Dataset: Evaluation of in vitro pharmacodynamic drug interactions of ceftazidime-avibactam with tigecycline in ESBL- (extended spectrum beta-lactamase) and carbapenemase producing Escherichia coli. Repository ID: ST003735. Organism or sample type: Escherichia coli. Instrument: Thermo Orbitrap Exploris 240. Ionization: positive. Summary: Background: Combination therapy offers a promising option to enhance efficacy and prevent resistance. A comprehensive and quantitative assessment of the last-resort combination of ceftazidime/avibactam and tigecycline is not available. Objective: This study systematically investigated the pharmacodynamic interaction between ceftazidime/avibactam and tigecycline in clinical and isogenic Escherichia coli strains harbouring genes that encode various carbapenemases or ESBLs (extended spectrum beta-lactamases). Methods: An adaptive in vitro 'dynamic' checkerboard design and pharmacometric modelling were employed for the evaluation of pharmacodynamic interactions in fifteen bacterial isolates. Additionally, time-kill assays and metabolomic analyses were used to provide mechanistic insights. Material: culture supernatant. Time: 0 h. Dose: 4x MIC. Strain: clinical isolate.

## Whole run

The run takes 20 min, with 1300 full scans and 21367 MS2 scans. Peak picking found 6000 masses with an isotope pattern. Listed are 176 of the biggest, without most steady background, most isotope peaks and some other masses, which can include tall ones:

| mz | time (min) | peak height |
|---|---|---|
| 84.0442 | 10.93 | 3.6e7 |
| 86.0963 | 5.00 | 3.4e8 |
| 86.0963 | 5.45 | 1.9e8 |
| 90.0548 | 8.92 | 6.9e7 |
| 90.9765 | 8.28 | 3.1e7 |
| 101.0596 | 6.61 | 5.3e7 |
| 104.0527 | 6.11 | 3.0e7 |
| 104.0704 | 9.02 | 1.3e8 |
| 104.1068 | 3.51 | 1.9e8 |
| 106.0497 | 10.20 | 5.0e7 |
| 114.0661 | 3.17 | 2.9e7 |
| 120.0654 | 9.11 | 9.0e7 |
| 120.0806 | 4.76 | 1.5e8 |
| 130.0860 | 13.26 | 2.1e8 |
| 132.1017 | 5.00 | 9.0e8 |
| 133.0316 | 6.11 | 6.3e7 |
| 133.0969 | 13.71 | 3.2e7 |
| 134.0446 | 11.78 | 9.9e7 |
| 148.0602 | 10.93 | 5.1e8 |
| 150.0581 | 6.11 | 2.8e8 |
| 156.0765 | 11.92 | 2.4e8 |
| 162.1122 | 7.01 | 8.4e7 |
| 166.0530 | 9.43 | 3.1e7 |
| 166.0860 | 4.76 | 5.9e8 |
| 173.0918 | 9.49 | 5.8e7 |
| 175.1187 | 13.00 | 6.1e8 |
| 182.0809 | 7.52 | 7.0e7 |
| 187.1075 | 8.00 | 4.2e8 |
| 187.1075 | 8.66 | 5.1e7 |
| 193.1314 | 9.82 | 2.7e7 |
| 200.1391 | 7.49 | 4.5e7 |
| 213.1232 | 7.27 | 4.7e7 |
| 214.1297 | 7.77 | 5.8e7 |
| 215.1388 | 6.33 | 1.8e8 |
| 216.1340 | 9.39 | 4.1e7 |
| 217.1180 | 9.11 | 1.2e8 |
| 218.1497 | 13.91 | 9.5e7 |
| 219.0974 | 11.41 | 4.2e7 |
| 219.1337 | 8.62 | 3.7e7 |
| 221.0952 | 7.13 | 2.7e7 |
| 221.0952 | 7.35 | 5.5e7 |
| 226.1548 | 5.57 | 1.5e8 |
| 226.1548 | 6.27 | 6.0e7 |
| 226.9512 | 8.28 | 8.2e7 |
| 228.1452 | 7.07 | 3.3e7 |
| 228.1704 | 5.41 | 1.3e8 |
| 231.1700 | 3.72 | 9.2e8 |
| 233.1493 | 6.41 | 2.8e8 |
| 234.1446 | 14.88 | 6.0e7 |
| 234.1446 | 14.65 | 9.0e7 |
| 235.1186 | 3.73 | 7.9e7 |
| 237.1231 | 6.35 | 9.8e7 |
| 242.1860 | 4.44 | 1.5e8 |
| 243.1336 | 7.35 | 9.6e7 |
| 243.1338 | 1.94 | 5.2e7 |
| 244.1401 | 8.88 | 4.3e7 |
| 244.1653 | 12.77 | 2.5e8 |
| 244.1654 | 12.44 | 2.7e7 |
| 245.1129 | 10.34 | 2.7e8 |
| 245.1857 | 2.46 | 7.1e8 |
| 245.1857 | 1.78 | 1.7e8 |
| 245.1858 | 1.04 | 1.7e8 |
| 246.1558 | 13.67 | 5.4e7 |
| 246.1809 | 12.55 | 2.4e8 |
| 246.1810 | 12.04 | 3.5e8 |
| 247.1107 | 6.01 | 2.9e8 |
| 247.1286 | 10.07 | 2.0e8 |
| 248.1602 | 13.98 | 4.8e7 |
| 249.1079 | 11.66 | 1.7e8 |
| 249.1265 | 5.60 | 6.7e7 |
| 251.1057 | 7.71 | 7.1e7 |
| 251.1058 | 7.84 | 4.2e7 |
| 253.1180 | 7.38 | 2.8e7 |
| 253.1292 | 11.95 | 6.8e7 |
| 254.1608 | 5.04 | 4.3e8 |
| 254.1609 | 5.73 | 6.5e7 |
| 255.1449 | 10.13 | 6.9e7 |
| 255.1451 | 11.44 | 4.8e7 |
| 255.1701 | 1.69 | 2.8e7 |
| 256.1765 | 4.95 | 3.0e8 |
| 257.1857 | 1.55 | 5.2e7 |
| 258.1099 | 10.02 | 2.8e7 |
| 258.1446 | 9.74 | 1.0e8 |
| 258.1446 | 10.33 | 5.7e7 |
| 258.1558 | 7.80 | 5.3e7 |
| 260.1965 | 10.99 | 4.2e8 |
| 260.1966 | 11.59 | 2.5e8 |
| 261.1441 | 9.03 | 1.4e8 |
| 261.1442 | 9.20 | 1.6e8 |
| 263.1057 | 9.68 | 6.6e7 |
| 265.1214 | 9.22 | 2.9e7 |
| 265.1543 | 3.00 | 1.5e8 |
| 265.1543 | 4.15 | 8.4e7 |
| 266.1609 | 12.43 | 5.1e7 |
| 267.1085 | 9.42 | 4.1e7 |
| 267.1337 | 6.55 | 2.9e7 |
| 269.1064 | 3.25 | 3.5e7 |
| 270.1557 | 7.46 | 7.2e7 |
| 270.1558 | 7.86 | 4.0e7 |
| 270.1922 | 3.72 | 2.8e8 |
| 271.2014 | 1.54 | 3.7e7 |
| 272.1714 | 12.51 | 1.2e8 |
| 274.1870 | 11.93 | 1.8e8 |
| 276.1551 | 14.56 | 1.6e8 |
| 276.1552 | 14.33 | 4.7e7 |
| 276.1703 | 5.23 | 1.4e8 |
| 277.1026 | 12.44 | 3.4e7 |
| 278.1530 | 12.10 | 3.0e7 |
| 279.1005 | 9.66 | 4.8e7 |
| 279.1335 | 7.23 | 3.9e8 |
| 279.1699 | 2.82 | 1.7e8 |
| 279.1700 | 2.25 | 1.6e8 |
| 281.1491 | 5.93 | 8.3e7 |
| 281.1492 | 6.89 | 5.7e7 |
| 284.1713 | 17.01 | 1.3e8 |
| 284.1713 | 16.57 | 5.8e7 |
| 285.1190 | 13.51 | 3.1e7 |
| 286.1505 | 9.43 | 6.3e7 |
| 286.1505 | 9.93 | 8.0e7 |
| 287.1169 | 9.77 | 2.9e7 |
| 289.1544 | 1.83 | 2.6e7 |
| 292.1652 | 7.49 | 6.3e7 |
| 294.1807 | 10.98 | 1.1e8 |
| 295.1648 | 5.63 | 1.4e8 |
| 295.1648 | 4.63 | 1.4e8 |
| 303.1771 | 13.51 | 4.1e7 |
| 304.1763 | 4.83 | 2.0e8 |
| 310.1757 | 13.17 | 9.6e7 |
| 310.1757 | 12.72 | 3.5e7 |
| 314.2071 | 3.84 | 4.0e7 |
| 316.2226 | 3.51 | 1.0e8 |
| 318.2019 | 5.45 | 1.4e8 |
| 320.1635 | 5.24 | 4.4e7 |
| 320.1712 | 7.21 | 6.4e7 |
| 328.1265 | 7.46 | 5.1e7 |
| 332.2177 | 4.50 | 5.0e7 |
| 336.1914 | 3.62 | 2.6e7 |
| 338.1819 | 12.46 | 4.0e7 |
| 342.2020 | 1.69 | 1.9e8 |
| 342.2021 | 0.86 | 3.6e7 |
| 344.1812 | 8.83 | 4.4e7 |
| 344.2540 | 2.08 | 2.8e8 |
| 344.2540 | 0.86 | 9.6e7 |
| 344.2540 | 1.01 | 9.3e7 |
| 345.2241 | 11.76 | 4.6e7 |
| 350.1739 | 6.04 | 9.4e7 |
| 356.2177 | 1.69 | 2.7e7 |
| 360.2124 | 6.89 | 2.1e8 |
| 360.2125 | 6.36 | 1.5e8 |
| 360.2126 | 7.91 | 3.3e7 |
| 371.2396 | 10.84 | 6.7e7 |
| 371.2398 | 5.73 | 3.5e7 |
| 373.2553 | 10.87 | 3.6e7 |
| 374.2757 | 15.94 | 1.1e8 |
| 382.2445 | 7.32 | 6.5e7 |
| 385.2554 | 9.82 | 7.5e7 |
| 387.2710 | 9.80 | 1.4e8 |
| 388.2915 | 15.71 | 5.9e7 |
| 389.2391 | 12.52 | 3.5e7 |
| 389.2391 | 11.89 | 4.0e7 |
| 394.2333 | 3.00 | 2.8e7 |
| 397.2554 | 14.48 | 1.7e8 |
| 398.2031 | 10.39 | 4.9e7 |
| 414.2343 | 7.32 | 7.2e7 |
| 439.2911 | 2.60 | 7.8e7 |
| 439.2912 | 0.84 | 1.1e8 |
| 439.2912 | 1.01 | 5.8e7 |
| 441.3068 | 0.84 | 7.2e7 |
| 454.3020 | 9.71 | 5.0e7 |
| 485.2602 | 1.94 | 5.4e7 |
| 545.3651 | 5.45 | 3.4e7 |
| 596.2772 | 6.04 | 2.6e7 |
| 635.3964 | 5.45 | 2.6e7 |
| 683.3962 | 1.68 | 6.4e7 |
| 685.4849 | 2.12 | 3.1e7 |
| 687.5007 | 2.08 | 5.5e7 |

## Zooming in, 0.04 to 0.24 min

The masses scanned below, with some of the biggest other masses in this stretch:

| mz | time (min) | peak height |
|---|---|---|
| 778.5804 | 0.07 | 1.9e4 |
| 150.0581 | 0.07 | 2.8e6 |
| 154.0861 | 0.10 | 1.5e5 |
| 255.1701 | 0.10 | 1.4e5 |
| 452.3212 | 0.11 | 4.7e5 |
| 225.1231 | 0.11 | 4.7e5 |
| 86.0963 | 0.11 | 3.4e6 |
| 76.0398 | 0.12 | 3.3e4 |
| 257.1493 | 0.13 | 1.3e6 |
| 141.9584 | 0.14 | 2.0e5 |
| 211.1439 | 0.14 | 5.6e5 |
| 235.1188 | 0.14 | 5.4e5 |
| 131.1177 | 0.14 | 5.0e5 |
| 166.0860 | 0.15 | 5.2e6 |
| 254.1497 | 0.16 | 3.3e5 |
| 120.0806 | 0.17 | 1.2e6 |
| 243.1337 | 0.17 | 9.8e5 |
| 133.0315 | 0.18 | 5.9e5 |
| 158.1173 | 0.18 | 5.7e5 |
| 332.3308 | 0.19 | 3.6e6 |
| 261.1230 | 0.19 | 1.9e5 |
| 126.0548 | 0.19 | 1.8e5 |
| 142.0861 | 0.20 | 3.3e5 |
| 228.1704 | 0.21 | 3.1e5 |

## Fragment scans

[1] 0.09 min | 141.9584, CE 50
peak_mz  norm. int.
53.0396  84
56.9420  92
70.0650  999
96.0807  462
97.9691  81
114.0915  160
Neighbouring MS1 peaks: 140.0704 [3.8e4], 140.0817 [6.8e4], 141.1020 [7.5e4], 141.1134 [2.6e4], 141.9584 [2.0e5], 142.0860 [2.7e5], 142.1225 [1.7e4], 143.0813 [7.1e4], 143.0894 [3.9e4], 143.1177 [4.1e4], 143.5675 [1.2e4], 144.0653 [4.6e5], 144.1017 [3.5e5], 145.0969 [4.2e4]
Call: Formula: undetermined. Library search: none. The spectrum may be mixed.

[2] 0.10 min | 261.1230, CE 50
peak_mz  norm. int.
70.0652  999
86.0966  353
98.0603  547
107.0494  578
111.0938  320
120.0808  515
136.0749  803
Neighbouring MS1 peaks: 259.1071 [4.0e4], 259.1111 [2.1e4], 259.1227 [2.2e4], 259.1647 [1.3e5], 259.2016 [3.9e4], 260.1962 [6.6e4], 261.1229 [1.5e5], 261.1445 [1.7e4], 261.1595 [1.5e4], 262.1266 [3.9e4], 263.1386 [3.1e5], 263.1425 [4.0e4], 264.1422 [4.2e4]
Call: cyclo(tyrosyl-prolyl), O=C1NC(Cc2ccc(O)cc2)C(=O)N2CCCC12 or a close isomer (C14H16N2O3, [M+H]+). Class: Carboxylic acids and derivatives.
Annotated peaks:
70.0652 = C4H8N+
86.0966 = C5H12N+
98.0603 = C5H8NO+
107.0494 = C7H7O+
120.0808 = C8H10N+
136.0749 = C8H10NO+
Structure candidates for C14H16N2O3 [M+H]+, most likely first:
cyclo(tyrosyl-prolyl), O=C1NC(Cc2ccc(O)cc2)C(=O)N2CCCC12 (43%)
none of these (57%)

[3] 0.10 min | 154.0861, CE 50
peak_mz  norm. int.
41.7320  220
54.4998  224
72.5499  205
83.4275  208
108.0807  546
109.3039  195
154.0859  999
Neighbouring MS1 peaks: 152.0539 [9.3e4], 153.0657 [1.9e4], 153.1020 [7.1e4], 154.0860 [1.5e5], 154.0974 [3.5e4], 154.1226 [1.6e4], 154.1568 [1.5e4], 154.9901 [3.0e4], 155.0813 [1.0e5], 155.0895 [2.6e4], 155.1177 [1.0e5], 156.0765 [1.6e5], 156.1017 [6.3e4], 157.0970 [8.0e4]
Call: The ion is C8H12NO2+. This scan alone may not settle the call.

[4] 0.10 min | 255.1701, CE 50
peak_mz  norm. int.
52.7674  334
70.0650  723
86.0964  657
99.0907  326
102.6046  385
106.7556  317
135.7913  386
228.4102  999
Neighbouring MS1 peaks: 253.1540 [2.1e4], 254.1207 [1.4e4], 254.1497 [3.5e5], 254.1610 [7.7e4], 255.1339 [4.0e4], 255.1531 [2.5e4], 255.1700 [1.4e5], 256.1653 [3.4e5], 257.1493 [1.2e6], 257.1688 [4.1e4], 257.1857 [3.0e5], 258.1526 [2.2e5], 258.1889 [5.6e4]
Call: Ion formula probably C13H23N2O3+. Much of the strong signal is not assigned to this ion.

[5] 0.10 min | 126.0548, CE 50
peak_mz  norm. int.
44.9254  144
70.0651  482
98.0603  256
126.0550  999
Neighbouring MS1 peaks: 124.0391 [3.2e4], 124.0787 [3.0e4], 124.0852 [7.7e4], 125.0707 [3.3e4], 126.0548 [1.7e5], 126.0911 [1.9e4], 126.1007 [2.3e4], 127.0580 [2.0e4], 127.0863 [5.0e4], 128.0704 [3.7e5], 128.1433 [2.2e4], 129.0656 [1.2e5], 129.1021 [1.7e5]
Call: The ion is C6H8NO2+.
Annotated peaks:
70.0651 = C4H8N+ (C2O2 lost)
98.0603 = C5H8NO+ (CO lost)
126.0550 = precursor

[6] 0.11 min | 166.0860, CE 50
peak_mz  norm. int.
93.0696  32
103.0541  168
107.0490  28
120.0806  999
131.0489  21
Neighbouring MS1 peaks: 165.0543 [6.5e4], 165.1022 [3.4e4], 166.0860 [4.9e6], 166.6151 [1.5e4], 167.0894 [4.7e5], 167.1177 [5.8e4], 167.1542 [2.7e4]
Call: Putatively Phenylalanine (C9H11NO2, [M+H]+): NC(Cc1ccccc1)C(=O)O.
Annotated peaks:
93.0696 = C7H9+ (C2H3NO2 lost)
103.0541 = C8H7+ (CH5NO2 lost)
107.0490 = C7H7O+ (C2H5NO lost)
120.0806 = C8H10N+ (CH2O2 lost)
131.0489 = C9H7O+ (H2O + NH3 lost)

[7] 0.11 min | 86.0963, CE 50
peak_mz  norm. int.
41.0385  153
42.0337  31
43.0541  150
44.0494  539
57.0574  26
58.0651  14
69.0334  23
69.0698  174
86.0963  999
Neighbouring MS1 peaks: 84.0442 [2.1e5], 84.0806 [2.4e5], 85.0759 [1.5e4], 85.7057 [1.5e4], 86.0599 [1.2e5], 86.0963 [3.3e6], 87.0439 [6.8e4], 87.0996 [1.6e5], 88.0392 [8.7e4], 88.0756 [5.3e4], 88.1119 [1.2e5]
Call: The ion is C5H12N+. May be an in-source fragment.
Annotated peaks:
41.0385 = C3H5+ (C2H7N lost)
42.0337 = C2H4N+ (C3H8 lost)
43.0541 = C3H7+ (C2H5N lost)
44.0494 = C2H6N+ (C3H6 lost)
69.0698 = C5H9+ (NH3 lost)
86.0963 = precursor

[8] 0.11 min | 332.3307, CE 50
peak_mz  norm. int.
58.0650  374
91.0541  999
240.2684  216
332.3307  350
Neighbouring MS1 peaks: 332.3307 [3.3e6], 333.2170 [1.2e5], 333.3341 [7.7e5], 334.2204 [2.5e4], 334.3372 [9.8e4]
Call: Benzyl-dimethyl-tetradecylammonium, CCCCCCCCCCCCCC[N+](C)(C)Cc1ccccc1 or a close isomer (C23H42N, [M]+). Class: Benzene and substituted derivatives.
Annotated peaks:
58.0650 = C3H8N+
91.0541 = C7H7+
240.2684 = C16H34N+ (C7H8 lost)
332.3307 = precursor

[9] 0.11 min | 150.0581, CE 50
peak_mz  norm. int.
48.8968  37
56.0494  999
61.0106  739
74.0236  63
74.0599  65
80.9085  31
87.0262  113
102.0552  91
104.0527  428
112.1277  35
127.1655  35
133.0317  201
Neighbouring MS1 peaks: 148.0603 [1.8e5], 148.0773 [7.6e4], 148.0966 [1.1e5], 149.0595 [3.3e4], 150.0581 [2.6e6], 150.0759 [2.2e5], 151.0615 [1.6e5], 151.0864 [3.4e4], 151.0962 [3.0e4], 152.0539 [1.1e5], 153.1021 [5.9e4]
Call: Level 2: Methionine | C5H11NO2S | [M+H]+ | CSCCC(N)C(=O)O.
Annotated peaks:
56.0494 = C3H6N+ (C2H6O2S lost)
61.0106 = C2H5S+ (C3H7NO2 lost)
74.0236 = C2H4NO2+ (C3H8S lost)
74.0599 = C3H8NO+ (C2H4OS lost)
87.0262 = C4H7S+ (CH5NO2 lost)
102.0552 = C4H8NO2+ (CH4S lost)
104.0527 = C4H10NS+ (CH2O2 lost)
133.0317 = C5H9O2S+ (NH3 lost)

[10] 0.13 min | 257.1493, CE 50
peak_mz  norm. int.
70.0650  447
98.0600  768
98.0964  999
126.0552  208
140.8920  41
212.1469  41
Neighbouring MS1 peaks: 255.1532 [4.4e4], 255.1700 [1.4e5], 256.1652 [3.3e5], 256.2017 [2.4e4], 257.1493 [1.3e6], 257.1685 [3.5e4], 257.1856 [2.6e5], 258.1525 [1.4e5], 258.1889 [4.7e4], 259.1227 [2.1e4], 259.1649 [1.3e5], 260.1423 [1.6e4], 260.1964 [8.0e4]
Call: C12H21N2O4+; most likely C12H20N2O4 as [M+H]+. No structure assigned.
Annotated peaks:
70.0650 = C4H8N+
98.0600 = C5H8NO+
98.0964 = C6H12N+
126.0552 = C6H8NO2+
Structure candidates for C12H20N2O4 [M+H]+, most likely first:
CCC(C)C(NC(=O)CN1CCCC1=O)C(=O)O (10%)
CC(C)CC(NC(=O)C1CCCN1C=O)C(=O)O (in silico) (6%)
CCC(C)C(NC(=O)C1CCCN1C=O)C(=O)O (in silico) (5%)
CC(C)CC(NC(=O)CN1CCCC1=O)C(=O)O (3%)
none of these (76%)

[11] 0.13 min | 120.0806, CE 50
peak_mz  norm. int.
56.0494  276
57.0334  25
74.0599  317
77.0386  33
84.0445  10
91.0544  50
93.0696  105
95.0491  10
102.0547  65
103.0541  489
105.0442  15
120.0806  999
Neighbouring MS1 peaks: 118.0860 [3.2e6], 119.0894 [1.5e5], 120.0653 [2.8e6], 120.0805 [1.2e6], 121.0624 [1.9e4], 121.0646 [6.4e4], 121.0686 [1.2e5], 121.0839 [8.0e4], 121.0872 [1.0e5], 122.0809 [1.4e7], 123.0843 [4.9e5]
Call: The ion is C8H10N+. May be an in-source fragment.
Annotated peaks:
56.0494 = C3H6N+ (C5H4 lost)
77.0386 = C6H5+ (C2H5N lost)
91.0544 = C7H7+ (CH3N lost)
93.0696 = C7H9+ (HCN lost)
103.0541 = C8H7+ (NH3 lost)
120.0806 = precursor

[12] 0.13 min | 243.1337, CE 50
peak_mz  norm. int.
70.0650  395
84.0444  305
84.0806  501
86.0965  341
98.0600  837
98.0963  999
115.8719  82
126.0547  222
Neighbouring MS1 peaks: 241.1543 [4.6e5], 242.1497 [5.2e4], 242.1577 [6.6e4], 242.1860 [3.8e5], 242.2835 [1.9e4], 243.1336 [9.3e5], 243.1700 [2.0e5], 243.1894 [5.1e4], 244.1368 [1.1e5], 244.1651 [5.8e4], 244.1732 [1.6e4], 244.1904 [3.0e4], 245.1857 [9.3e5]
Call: The ion is C11H19N2O4+.
Annotated peaks:
70.0650 = C4H8N+
84.0444 = C4H6NO+
84.0806 = C5H10N+
86.0965 = C5H12N+
98.0600 = C5H8NO+
98.0963 = C6H12N+
126.0547 = C6H8NO2+

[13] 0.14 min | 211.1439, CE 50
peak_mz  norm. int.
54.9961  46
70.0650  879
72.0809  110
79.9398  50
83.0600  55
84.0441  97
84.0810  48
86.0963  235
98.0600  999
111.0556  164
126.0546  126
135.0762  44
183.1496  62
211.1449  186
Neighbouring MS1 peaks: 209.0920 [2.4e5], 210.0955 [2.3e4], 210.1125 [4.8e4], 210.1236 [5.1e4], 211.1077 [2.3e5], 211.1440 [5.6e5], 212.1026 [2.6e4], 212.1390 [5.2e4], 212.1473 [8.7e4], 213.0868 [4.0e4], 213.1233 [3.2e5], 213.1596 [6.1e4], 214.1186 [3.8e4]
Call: The ion is C11H19N2O2+. Class: Carboxylic acids and derivatives.
Annotated peaks:
70.0650 = C4H8N+
72.0809 = C4H10N+
83.0600 = C4H7N2+
84.0441 = C4H6NO+
84.0810 = C5H10N+
86.0963 = C5H12N+
98.0600 = C5H8NO+
111.0556 = C5H7N2O+
126.0546 = C6H8NO2+ (C5H11N lost)
183.1496 = C10H19N2O+ (CO lost)
211.1449 = precursor

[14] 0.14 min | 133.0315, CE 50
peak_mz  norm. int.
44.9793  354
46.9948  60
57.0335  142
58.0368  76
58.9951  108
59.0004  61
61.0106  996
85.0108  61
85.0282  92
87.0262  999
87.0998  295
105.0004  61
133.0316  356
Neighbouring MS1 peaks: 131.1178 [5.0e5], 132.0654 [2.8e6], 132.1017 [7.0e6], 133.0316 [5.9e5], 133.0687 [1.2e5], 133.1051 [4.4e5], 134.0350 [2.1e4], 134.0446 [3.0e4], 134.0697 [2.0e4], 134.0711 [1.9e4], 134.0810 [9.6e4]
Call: The ion is C5H9O2S+.
Annotated peaks:
44.9793 = CHS+ (C4H8O2 lost)
46.9948 = CH3S+ (C4H6O2 lost)
57.0335 = C3H5O+ (C2H4OS lost)
58.9951 = C2H3S+ (C3H6O2 lost)
61.0106 = C2H5S+ (C3H4O2 lost)
85.0108 = C4H5S+ (CH4O2 lost)
85.0282 = C4H5O2+ (CH4S lost)
87.0262 = C4H7S+ (CH2O2 lost)
105.0004 = C3H5O2S+ (C2H4 lost)
133.0316 = precursor

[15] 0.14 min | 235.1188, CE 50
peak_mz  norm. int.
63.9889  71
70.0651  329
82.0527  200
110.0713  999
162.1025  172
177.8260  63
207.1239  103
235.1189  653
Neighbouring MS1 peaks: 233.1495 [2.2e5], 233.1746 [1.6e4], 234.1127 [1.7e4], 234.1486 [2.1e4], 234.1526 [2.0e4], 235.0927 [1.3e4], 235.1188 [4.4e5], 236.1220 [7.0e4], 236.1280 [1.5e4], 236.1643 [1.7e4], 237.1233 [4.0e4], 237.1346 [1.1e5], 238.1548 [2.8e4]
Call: Level 2: Cyclo(his-pro) | C11H14N4O2 | [M+H]+ | O=C1NC(Cc2cnc[nH]2)C(=O)N2CCCC12.
Annotated peaks:
70.0651 = C4H8N+
110.0713 = C5H8N3+
162.1025 = C9H12N3+ (C2H3NO2 lost)
207.1239 = C10H15N4O+ (CO lost)
235.1189 = precursor

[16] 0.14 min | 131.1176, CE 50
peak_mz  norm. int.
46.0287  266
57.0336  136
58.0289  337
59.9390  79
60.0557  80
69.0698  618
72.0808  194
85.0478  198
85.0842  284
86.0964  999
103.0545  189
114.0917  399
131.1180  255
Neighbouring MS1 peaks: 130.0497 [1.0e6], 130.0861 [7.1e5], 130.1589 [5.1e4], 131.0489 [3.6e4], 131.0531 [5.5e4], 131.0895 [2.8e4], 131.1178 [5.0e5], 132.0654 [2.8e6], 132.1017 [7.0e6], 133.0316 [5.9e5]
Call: C6H15N2O+; most likely C6H14N2O as [M+H]+. No structure assigned.
Annotated peaks:
46.0287 = CH4NO+ (C5H11N lost)
57.0336 = C3H5O+ (C3H10N2 lost)
58.0289 = C2H4NO+ (C4H11N lost)
69.0698 = C5H9+ (CH6N2O lost)
72.0808 = C4H10N+ (C2H5NO lost)
86.0964 = C5H12N+ (CH3NO lost)
114.0917 = C6H12NO+ (NH3 lost)
131.1180 = precursor
Structure candidates for C6H14N2O [M+H]+, most likely first:
N-(5-aminopentyl)formamide, NCCCCCNC=O (45%)
none of these (55%)

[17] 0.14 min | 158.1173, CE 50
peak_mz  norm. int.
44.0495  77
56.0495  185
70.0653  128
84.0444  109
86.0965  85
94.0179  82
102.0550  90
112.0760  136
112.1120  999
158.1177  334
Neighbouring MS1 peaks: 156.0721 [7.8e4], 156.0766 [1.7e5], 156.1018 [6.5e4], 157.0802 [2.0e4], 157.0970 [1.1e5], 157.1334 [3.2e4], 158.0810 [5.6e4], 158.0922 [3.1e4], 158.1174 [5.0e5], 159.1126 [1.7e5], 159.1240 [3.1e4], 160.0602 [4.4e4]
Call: C8H16NO2+; most likely C8H15NO2 as [M+H]+. No structure assigned. Class: Carboxylic acids and derivatives.
Annotated peaks:
44.0495 = C2H6N+
56.0495 = C3H6N+
70.0653 = C4H8N+ (C4H8O2 lost)
84.0444 = C4H6NO+ (C4H10O lost)
86.0965 = C5H12N+ (C3H4O2 lost)
102.0550 = C4H8NO2+ (C4H8 lost)
112.0760 = C6H10NO+ (C2H6O lost)
112.1120 = C7H14N+ (CH2O2 lost)
158.1177 = precursor
Structure candidates for C8H15NO2 [M+H]+, most likely first:
2-(ethenylamino)-4-methylpentanoic acid, C=CNC(CC(C)C)C(=O)O (15%)
2-methyl-4-(2-methylpropyl)-1,3-oxazolidin-5-one, CC(C)CC1NC(C)OC1=O (9%)
2-(pentylideneamino)propanoic acid, CCCCC=NC(C)C(=O)O (6%)
C=CNC(C(=O)O)C(C)CC (in silico) (5%)
none of these (65%)

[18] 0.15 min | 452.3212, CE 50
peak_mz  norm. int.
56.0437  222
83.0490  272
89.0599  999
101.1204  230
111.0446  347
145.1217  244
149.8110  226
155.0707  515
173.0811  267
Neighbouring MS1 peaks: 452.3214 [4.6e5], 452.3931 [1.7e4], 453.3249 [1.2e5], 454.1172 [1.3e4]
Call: The ion is C22H46NO8+.
Annotated peaks:
83.0490 = C5H7O+
89.0599 = C4H9O2+
111.0446 = C6H7O2+
145.1217 = C8H17O2+
155.0707 = C8H11O3+
173.0811 = C8H13O4+

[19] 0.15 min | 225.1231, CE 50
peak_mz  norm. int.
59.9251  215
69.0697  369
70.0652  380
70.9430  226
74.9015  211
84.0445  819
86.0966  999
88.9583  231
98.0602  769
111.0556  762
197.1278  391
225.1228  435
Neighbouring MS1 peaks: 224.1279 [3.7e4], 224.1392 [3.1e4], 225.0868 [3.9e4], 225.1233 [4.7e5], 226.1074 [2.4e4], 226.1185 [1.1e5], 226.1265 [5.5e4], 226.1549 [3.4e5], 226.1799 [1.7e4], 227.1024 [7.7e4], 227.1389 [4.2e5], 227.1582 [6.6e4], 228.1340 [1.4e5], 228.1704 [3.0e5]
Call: The ion is C11H17N2O3+.
Annotated peaks:
69.0697 = C5H9+
70.0652 = C4H8N+
84.0445 = C4H6NO+
86.0966 = C5H12N+
98.0602 = C5H8NO+
111.0556 = C5H7N2O+
197.1278 = C10H17N2O2+ (CO lost)
225.1228 = precursor

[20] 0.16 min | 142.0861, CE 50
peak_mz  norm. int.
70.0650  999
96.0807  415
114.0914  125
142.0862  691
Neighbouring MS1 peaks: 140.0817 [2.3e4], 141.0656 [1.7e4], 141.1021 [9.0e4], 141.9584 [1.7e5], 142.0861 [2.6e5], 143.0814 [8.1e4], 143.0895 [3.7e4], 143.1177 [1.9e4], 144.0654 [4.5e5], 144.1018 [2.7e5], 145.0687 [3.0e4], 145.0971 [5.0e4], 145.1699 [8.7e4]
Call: The ion is C7H12NO2+.
Annotated peaks:
70.0650 = C4H8N+ (C3H4O2 lost)
96.0807 = C6H10N+ (CH2O2 lost)
114.0914 = C6H12NO+ (CO lost)
142.0862 = precursor
Structure candidates for C7H11NO2 [M+H]+, most likely first:
CC1OC(=O)C2CCCN12 (14%)
none of these (86%)

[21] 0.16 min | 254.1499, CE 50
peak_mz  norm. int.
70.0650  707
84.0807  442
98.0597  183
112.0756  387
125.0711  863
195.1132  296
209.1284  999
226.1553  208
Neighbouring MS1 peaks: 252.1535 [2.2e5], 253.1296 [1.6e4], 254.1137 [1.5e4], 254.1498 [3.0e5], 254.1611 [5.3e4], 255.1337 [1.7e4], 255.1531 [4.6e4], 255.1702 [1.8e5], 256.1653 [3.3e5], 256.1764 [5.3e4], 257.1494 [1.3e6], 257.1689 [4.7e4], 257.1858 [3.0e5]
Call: The ion is C12H20N3O3+.
Annotated peaks:
70.0650 = C4H8N+
84.0807 = C5H10N+
98.0597 = C5H8NO+
112.0756 = C6H10NO+
125.0711 = C6H9N2O+
195.1132 = C10H15N2O2+ (C2H5NO lost)
209.1284 = C11H17N2O2+ (CH3NO lost)
226.1553 = C11H20N3O2+ (CO lost)

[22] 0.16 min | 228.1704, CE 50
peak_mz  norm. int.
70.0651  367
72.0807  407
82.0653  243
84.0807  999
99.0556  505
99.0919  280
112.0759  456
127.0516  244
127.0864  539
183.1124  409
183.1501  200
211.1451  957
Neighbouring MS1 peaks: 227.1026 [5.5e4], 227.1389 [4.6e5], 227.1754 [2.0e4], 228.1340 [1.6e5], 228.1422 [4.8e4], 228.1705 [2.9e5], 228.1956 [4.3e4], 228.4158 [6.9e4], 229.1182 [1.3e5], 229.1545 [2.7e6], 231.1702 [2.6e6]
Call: The ion is C11H22N3O2+.
Annotated peaks:
70.0651 = C4H8N+
72.0807 = C4H10N+
82.0653 = C5H8N+
84.0807 = C5H10N+
99.0556 = C4H7N2O+
99.0919 = C5H11N2+
112.0759 = C6H10NO+
127.0864 = C6H11N2O+
183.1124 = C9H15N2O2+ (C2H7N lost)

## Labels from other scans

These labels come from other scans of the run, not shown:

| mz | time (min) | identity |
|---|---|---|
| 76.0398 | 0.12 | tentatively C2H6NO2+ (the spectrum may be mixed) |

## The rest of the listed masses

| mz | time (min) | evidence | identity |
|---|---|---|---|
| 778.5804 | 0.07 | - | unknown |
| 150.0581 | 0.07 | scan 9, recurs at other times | putatively Methionine, C5H11NO2S [M+H]+ (perhaps background, or a peak's tail) |
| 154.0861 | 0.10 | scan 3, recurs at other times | probably C8H12NO2+ (perhaps background, or a peak's tail) |
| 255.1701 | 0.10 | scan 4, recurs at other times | tentatively C13H23N2O3+ (the spectrum may be mixed) (perhaps background, or a peak's tail) |
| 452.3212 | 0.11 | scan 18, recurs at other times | C22H46NO8+ (perhaps background, or a peak's tail) |
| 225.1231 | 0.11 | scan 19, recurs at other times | C11H17N2O3+ (perhaps background, or a peak's tail) |
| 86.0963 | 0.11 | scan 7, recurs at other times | C5H12N+ (perhaps background, or a peak's tail) |
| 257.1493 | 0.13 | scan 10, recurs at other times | probably C12H20N2O4 [M+H]+ (perhaps background, or a peak's tail) |
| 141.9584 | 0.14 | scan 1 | unknown |
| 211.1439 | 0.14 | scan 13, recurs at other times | C11H19N2O2+ (perhaps background, or a peak's tail) |
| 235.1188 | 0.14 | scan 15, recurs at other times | putatively Cyclo(his-pro), C11H14N4O2 [M+H]+ (perhaps background, or a peak's tail) |
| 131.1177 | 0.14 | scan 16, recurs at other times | probably C6H14N2O [M+H]+ (perhaps background, or a peak's tail) |
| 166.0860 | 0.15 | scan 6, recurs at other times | putatively Phenylalanine, C9H11NO2 [M+H]+ (perhaps background, or a peak's tail) |
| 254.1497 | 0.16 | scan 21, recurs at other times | C12H20N3O3+ (perhaps background, or a peak's tail) |
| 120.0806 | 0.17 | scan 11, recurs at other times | C8H10N+ (perhaps background, or a peak's tail) |
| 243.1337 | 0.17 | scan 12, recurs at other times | C11H19N2O4+ (perhaps background, or a peak's tail) |
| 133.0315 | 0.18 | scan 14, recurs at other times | C5H9O2S+ (perhaps background, or a peak's tail) |
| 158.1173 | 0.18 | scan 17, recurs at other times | probably C8H15NO2 [M+H]+ (perhaps background, or a peak's tail) |
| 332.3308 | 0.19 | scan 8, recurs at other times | Benzyl-dimethyl-tetradecylammonium or an isomer, C23H42N [M]+, usually a lab contaminant (perhaps background, or a peak's tail) |
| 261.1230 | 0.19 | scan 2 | cyclo(tyrosyl-prolyl) or an isomer, C14H16N2O3 [M+H]+ |
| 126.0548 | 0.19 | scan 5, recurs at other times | C6H8NO2+ (perhaps background, or a peak's tail) |
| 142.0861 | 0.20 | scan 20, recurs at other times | C7H12NO2+ (perhaps background, or a peak's tail) |
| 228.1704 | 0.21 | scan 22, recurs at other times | C11H22N3O2+ (perhaps background, or a peak's tail) |